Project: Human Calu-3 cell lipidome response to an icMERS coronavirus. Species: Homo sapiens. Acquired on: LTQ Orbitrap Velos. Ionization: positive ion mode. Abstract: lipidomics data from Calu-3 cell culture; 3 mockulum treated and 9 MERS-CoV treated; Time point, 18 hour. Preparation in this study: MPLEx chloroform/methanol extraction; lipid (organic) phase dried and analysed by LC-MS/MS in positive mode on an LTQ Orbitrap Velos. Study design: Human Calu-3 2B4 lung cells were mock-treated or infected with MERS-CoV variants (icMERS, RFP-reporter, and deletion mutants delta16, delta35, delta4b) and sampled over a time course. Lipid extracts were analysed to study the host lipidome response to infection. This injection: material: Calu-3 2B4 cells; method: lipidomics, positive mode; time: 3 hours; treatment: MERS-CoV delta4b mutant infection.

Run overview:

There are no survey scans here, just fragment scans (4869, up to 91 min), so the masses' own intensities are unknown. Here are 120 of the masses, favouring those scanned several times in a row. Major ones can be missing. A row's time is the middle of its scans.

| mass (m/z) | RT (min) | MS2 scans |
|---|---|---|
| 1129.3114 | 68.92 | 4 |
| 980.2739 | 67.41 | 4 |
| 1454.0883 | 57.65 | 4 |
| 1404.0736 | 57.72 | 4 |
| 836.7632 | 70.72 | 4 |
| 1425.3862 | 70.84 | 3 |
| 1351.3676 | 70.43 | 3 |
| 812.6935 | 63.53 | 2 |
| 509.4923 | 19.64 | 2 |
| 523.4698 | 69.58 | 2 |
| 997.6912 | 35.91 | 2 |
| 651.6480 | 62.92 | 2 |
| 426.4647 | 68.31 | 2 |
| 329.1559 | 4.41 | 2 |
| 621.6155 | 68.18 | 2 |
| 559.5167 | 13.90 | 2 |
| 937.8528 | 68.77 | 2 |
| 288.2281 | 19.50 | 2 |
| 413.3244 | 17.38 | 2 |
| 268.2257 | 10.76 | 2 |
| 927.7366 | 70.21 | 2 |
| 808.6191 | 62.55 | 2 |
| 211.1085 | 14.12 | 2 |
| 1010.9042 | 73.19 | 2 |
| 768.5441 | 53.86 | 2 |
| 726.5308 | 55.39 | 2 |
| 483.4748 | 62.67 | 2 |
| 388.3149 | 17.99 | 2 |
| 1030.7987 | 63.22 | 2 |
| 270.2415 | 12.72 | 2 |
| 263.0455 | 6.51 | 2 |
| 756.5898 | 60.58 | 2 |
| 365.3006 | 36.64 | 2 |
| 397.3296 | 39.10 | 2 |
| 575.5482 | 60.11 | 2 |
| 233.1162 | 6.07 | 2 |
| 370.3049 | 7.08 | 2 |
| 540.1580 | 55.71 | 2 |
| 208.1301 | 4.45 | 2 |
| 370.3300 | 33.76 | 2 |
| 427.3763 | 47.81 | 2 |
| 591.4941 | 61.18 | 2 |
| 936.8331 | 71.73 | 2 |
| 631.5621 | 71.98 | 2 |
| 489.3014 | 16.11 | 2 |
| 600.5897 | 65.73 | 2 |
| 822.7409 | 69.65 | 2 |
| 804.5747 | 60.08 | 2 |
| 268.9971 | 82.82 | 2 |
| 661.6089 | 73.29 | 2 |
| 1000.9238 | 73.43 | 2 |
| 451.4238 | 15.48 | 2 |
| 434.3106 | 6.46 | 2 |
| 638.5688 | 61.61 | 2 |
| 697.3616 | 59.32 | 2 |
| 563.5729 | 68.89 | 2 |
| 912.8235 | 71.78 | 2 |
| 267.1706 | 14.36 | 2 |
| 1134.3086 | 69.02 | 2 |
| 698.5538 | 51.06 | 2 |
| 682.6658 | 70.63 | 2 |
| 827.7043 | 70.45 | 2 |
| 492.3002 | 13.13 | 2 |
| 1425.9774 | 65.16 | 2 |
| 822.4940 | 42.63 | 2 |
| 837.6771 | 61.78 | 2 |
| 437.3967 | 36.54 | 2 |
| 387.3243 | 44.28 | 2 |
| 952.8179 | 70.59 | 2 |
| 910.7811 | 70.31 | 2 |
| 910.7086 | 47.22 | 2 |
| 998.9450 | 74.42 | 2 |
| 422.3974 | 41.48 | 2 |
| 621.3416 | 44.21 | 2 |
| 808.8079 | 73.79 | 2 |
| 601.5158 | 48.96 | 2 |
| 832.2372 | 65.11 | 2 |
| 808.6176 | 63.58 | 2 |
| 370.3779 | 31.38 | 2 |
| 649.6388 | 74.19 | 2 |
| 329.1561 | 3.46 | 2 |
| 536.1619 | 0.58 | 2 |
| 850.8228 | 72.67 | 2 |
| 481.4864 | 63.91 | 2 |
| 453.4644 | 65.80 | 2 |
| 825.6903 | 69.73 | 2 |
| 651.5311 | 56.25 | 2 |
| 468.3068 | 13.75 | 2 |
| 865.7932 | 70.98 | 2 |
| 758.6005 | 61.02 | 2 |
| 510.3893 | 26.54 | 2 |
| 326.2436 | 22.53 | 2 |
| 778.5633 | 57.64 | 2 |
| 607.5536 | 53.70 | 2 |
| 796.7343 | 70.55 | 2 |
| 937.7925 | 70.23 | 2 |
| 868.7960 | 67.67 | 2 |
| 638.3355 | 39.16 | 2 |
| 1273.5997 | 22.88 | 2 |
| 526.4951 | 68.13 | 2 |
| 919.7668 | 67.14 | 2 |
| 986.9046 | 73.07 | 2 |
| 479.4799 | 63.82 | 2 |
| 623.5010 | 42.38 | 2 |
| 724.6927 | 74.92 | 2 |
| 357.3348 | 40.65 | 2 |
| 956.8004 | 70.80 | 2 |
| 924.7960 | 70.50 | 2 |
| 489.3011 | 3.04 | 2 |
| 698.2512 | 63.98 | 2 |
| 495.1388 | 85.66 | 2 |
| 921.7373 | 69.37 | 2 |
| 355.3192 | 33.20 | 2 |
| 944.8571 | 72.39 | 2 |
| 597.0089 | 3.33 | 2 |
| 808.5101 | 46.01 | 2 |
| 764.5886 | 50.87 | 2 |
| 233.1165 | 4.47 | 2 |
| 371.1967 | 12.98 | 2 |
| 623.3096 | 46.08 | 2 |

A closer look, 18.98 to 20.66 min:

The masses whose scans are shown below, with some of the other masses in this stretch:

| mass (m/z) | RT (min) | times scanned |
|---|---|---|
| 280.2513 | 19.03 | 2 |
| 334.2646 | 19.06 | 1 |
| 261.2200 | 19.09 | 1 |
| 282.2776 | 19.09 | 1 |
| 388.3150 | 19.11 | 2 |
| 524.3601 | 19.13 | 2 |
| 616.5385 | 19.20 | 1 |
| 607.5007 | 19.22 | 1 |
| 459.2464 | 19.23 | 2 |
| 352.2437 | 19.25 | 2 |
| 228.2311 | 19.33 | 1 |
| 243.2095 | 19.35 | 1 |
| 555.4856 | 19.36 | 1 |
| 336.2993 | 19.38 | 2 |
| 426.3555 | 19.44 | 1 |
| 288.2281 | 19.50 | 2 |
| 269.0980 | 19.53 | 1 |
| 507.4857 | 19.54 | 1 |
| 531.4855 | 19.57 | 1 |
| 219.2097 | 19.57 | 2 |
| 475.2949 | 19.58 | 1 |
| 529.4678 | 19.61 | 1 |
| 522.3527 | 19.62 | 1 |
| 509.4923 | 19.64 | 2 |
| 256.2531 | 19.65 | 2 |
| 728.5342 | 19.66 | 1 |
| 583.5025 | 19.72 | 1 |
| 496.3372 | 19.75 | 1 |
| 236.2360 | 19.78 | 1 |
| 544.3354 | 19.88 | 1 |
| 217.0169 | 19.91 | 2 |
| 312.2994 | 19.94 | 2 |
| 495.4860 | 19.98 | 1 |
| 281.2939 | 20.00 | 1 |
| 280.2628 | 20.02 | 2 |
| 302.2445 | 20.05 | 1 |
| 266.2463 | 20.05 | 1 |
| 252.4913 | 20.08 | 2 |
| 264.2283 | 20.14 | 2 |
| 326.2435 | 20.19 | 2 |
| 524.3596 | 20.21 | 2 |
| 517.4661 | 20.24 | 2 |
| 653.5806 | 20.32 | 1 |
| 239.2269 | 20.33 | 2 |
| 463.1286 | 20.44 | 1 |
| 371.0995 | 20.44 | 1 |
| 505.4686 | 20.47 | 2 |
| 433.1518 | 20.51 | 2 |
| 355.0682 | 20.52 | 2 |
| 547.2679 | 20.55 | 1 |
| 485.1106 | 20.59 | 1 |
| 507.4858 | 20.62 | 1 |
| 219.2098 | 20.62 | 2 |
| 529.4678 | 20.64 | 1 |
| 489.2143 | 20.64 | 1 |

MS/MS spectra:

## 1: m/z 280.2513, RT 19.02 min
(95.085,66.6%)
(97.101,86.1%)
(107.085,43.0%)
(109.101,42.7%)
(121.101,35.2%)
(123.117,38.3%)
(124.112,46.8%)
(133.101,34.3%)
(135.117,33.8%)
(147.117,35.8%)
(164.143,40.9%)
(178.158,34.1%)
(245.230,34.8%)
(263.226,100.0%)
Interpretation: Losses from the precursor: NH3 to 263.226.

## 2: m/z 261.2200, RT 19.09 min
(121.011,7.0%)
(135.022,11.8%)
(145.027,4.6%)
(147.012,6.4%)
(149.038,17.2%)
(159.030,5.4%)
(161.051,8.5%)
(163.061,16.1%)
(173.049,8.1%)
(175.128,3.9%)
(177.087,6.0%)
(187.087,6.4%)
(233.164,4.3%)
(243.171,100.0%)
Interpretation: Best ion formula, uncertain: C18H29O+. This scan alone may not settle the call. Some main peaks are unassigned, so the spectrum may be mixed.

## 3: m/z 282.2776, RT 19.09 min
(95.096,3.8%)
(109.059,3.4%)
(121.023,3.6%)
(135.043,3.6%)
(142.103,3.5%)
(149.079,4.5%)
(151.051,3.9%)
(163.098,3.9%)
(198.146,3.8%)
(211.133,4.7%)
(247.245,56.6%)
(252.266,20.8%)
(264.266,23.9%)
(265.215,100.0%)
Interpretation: Best ion formula, uncertain: C18H36NO+. Some main peaks are unassigned, so the spectrum may be mixed.

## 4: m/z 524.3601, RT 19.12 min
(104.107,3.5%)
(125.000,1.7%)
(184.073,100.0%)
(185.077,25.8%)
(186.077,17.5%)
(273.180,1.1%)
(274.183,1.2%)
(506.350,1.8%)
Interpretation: Best ion formula, uncertain: C26H53NO7P+. What was isolated is the M+2 isotope of that ion.

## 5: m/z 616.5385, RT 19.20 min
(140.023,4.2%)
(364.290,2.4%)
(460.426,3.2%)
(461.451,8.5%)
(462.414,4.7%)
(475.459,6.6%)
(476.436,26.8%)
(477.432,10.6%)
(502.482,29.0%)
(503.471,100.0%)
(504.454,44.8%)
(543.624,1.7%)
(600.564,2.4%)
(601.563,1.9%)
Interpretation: Likely inorganic or metal-containing ion. This scan alone may not settle the call.

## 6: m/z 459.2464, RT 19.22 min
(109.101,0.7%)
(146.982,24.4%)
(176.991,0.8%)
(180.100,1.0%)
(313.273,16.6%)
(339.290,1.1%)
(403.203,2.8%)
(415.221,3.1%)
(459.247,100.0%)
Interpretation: Tentatively C=COP(=O)(O)OCC(O)COC(=O)CCCCCCCCCCCCCCC or a related isomer (C21H41O7P, [M+Na]+). Class: Glycerophospholipids.
Ranked candidates for C21H41O7P [M+Na]+: 25% C=COP(=O)(O)OCC(O)COC(=O)CCCCCCCCCCCCCCC; 10% CCCCCCCCCCCCCCCC(=O)OCC(O)COP1(=O)OCCO1 (in silico); 65% none of these
Peaks: 459.247 C21H41NaO7P+ (precursor); 415.221 C19H37NaO6P+ (loss of C2H4O); 313.273 C19H37O3+; 146.982 C2H5NaO4P+

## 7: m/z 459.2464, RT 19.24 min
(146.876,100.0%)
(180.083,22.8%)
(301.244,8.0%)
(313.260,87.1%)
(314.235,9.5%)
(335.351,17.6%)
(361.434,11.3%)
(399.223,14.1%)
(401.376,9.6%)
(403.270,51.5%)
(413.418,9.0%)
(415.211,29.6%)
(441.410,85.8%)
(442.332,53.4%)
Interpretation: Best ion formula, uncertain: C21H41NaO7P+. This scan alone may not settle the call.

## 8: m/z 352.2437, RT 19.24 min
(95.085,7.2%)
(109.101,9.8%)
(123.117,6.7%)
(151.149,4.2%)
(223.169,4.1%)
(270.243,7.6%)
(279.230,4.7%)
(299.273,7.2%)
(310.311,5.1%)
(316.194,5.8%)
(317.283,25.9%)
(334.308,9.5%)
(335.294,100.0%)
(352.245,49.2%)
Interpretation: Small ions: 123.117 C9H15+, 109.101 C8H13+, 95.085 C7H11+.

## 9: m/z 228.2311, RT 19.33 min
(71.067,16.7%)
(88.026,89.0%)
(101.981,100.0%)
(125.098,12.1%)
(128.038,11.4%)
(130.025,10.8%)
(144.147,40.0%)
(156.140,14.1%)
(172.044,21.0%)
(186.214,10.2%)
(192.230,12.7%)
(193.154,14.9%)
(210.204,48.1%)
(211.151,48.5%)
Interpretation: Best ion formula, uncertain: C14H30NO+. Some main peaks are unassigned, so the spectrum may be mixed.

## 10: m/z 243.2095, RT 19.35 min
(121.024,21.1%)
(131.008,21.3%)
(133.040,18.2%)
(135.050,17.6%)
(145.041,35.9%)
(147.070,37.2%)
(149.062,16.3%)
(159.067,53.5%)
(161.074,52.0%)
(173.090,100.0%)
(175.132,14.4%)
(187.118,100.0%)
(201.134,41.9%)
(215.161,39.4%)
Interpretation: Composition C18H27+; not identified further. This scan alone may not settle the call. Some main peaks are unassigned, so the spectrum may be mixed.

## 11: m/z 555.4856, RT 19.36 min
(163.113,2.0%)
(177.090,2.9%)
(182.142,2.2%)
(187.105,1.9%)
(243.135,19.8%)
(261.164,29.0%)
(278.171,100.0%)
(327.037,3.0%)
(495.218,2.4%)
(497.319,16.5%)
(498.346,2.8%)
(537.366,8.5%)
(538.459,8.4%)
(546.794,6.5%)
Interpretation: Best ion formula, uncertain: C36H63N2O2+. Another ion of the same compound would help confirm this. Some main peaks are unassigned, so the spectrum may be mixed.

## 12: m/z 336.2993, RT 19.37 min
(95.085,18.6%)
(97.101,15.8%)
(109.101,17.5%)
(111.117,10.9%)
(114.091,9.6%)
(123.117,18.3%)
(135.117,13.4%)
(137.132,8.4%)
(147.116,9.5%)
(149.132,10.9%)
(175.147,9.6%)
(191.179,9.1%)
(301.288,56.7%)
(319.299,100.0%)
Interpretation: Likely formula C20H37N3O ([M+H]+, ion C20H38N3O+). This scan alone may not settle the call.
Peaks: 319.299 C20H37N3+•; 191.179 C14H23+; 175.147 C13H19+; 149.132 C11H17+; 147.116 C11H15+; 137.132 C10H17+; 135.117 C10H15+; 123.117 C9H15+; 114.091 C6H12NO+; 111.117 C8H15+; 109.101 C8H13+; 97.101 C7H13+; 95.085 C7H11+

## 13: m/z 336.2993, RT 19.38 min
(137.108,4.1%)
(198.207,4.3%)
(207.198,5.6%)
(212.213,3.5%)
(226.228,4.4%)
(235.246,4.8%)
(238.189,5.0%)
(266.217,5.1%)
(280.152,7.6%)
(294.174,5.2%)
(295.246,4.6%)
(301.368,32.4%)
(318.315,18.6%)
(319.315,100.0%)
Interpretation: Best ion formula, uncertain: C20H38N3O+. This scan alone may not settle the call. Some main peaks are unassigned, so the spectrum may be mixed.

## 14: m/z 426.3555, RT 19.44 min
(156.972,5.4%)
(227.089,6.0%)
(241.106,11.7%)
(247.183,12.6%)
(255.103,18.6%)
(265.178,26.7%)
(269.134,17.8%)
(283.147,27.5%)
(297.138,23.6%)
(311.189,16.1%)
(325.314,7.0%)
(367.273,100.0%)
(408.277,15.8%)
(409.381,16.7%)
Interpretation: Best ion formula, uncertain: C25H48NO4+. This scan alone may not settle the call.

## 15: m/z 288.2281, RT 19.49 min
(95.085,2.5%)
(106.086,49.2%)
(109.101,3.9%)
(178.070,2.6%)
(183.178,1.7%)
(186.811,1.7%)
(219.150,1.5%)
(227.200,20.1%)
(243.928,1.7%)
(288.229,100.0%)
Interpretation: Best ion formula, uncertain: C17H31NNaO+. Another ion of the same compound would help confirm this.

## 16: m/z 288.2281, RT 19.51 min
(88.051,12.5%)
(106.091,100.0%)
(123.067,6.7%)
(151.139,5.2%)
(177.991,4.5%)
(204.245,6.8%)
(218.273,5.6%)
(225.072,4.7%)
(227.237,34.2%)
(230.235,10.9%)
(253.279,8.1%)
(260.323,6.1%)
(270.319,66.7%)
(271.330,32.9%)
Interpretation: Best ion formula, uncertain: C17H31NNaO+. Another ion of the same compound would help confirm this. Some main peaks are unassigned, so the spectrum may be mixed.

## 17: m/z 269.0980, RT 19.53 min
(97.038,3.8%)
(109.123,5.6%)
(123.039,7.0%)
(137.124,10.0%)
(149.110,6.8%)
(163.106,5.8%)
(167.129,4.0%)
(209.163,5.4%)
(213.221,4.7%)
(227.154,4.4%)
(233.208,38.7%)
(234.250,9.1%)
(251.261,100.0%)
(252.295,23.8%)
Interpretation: Best ion formula, uncertain: C17H17OS+. This scan alone may not settle the call. Some main peaks are unassigned, so the spectrum may be mixed.

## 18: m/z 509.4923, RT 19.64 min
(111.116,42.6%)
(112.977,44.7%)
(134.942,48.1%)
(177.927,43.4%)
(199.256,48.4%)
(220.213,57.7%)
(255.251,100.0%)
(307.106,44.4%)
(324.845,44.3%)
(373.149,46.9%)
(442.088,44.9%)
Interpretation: Best ion formula, uncertain: C32H63N2O2+. What was isolated is the M+2 isotope of that ion.

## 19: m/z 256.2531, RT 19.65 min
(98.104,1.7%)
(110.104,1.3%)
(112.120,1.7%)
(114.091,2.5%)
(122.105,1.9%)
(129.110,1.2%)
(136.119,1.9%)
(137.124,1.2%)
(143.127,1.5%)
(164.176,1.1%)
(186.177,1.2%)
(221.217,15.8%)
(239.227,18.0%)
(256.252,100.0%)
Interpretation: Losses from the precursor: NH3 to 239.227, H2O + NH3 to 221.217.

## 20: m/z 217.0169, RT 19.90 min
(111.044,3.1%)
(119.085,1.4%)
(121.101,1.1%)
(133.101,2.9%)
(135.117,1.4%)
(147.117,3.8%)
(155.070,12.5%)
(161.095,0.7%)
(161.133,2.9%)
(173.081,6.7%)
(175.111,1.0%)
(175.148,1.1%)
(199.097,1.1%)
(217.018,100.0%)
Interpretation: Unassigned.

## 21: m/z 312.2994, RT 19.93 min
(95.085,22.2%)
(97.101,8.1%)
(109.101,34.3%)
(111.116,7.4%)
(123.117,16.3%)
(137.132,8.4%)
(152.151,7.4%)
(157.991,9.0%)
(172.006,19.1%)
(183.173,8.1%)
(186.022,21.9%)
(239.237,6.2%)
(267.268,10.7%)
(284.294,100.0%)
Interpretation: Small ions: 137.132 C10H17+, 123.117 C9H15+, 111.116 C8H15+, 109.101 C8H13+, 97.101 C7H13+, 95.085 C7H11+. Ranked ion formulas (unconfirmed): C18H38N3O+, score 0.21.

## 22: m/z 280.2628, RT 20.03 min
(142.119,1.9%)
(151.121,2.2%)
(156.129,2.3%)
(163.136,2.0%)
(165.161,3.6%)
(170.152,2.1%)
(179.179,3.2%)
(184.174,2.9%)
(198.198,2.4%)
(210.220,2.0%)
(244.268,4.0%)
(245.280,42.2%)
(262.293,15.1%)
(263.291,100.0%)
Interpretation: Composition C18H34NO+; not identified further. This scan alone may not settle the call. Some main peaks are unassigned, so the spectrum may be mixed.

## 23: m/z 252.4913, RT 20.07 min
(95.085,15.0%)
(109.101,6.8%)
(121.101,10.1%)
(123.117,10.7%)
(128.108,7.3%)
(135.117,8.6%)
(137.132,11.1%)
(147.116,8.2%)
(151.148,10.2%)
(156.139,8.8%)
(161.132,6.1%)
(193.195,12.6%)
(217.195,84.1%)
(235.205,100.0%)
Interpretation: Unknown.

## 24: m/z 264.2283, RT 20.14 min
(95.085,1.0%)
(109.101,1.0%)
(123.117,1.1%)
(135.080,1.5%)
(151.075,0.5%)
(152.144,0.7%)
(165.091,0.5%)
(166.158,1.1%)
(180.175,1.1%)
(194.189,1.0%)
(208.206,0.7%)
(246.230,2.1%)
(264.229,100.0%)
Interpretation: Best ion formula, uncertain: C15H31NNaO+. Another ion of the same compound would help confirm this.
Peaks: 264.229 C15H31NNaO+ (precursor); 208.206 C14H26N+; 194.189 C13H24N+; 180.175 C12H22N+; 166.158 C11H20N+; 152.144 C10H18N+; 123.117 C9H15+; 109.101 C8H13+; 95.085 C7H11+

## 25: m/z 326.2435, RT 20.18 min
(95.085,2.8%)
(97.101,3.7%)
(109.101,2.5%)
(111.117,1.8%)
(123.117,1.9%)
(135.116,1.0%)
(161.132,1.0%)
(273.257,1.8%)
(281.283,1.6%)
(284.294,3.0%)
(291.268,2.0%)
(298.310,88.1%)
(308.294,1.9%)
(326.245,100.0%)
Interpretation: Best ion formula, uncertain: C20H33NNaO+. Another ion of the same compound would help confirm this.

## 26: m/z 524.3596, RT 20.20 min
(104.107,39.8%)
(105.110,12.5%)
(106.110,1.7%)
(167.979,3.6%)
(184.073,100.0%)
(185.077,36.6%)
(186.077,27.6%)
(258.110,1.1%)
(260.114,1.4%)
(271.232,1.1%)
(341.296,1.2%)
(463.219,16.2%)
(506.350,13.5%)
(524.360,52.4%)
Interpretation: Best ion formula, uncertain: C26H53NO7P+. What was isolated is the M+2 isotope of that ion.

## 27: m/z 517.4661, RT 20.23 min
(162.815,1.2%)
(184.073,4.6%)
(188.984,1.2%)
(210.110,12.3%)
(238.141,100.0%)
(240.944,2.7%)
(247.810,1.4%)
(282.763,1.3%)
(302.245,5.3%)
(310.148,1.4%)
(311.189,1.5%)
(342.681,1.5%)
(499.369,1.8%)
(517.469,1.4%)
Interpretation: Best ion formula, uncertain: C31H62N2NaO2+. Another ion of the same compound would help confirm this. Some main peaks are unassigned, so the spectrum may be mixed.

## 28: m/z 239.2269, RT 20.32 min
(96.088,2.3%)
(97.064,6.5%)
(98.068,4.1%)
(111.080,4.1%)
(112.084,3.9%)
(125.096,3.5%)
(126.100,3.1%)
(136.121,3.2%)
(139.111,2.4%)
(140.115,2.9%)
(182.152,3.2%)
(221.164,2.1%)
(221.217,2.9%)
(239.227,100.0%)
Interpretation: Losses from the precursor: H2O to 221.217.

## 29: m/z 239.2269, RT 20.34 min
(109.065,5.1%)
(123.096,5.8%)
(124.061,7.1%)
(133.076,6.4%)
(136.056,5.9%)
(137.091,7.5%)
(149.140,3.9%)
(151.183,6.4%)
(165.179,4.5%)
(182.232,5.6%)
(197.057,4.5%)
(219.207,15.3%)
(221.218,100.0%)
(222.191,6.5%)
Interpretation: Losses from the precursor: H2O to 221.218.

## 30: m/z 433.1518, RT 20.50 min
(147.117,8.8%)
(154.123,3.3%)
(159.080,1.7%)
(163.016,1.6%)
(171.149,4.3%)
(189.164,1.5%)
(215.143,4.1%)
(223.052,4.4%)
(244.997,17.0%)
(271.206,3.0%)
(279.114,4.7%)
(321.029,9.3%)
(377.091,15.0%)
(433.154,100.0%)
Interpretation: Losses from the precursor: C4H8 to 377.091. Small ions: 171.149 C9H19N2O+, 154.123 C9H16NO+, 147.117 C11H15+.

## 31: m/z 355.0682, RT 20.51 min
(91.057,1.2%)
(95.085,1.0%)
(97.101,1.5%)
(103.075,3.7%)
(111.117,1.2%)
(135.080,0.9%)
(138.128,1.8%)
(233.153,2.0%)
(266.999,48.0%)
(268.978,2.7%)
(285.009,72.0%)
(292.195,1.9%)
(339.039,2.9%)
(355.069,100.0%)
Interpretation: Likely siloxane background ion.

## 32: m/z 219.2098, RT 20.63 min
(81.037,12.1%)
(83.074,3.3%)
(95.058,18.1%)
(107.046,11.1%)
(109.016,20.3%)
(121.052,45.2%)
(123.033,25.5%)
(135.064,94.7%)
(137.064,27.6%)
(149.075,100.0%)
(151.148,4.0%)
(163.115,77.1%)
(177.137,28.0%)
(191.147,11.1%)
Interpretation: Composition C16H27+; not identified further. This scan alone may not settle the call. Some main peaks are unassigned, so the spectrum may be mixed.

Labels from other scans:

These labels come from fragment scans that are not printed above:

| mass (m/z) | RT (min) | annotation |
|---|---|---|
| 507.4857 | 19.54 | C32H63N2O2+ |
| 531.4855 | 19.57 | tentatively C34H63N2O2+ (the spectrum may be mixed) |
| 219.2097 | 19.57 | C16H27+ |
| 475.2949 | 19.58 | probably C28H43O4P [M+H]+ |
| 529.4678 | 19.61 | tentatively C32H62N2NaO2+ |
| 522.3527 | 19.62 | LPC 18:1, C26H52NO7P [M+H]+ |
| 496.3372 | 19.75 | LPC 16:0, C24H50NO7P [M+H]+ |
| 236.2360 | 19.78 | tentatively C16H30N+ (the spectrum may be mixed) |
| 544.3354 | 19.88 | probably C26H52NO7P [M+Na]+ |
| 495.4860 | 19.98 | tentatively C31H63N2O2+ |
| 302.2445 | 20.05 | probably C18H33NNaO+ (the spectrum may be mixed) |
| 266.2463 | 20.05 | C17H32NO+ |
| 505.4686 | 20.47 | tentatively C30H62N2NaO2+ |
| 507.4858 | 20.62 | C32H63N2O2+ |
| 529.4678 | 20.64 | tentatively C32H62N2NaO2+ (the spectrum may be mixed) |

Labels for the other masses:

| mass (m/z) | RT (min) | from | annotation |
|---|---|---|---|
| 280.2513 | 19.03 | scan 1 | unknown |
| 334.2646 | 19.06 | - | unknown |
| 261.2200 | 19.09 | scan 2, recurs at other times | tentatively C18H29O+ (the spectrum may be mixed) (perhaps background, or a peak's tail) |
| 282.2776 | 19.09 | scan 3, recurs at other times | tentatively C18H36NO+ (the spectrum may be mixed) (perhaps background, or a peak's tail) |
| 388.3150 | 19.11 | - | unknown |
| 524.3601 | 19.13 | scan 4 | perhaps an isotope peak of C26H53NO7P+ |
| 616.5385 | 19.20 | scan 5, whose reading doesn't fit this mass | unknown |
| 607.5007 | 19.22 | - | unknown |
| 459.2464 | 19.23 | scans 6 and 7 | tentatively C=COP(=O)(O)OCC(O)COC(=O)CCCCCCCCCCCCCCC or an isomer, C21H41O7P [M+Na]+ |
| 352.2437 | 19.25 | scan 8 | unknown |
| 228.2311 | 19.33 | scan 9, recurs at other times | tentatively C14H30NO+ (the spectrum may be mixed) (perhaps background, or a peak's tail) |
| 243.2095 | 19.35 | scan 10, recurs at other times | probably C18H27+ (the spectrum may be mixed) (perhaps background, or a peak's tail) |
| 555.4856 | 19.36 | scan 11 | tentatively C36H63N2O2+ (the spectrum may be mixed) |
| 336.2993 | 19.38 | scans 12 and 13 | probably C20H37N3O [M+H]+ |
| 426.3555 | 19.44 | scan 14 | tentatively C25H48NO4+ |
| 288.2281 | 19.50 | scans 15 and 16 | tentatively C17H31NNaO+ |
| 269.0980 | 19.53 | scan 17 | tentatively C17H17OS+ (the spectrum may be mixed) |
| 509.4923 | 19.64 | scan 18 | perhaps an isotope peak of C32H63N2O2+ |
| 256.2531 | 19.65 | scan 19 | unknown |
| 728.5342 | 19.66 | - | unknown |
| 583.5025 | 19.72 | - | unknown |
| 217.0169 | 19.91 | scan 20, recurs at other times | unknown (perhaps background, or a peak's tail) |
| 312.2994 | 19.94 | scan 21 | unknown |
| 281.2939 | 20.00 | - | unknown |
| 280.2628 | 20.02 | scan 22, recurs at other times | probably C18H34NO+ (the spectrum may be mixed) (perhaps background, or a peak's tail) |
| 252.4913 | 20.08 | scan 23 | unknown |
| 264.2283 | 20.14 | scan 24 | tentatively C15H31NNaO+ |
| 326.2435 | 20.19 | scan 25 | tentatively C20H33NNaO+ |
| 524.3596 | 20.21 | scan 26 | perhaps an isotope peak of C26H53NO7P+ |
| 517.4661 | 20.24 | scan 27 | tentatively C31H62N2NaO2+ (the spectrum may be mixed) |
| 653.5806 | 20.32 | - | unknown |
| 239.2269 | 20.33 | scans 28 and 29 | unknown |
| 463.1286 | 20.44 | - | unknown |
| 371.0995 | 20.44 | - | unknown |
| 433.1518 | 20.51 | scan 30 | unknown |
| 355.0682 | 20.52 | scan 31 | probably a siloxane background ion |
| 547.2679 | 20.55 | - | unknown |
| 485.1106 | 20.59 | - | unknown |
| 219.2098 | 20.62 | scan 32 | probably C16H27+ (the spectrum may be mixed) |
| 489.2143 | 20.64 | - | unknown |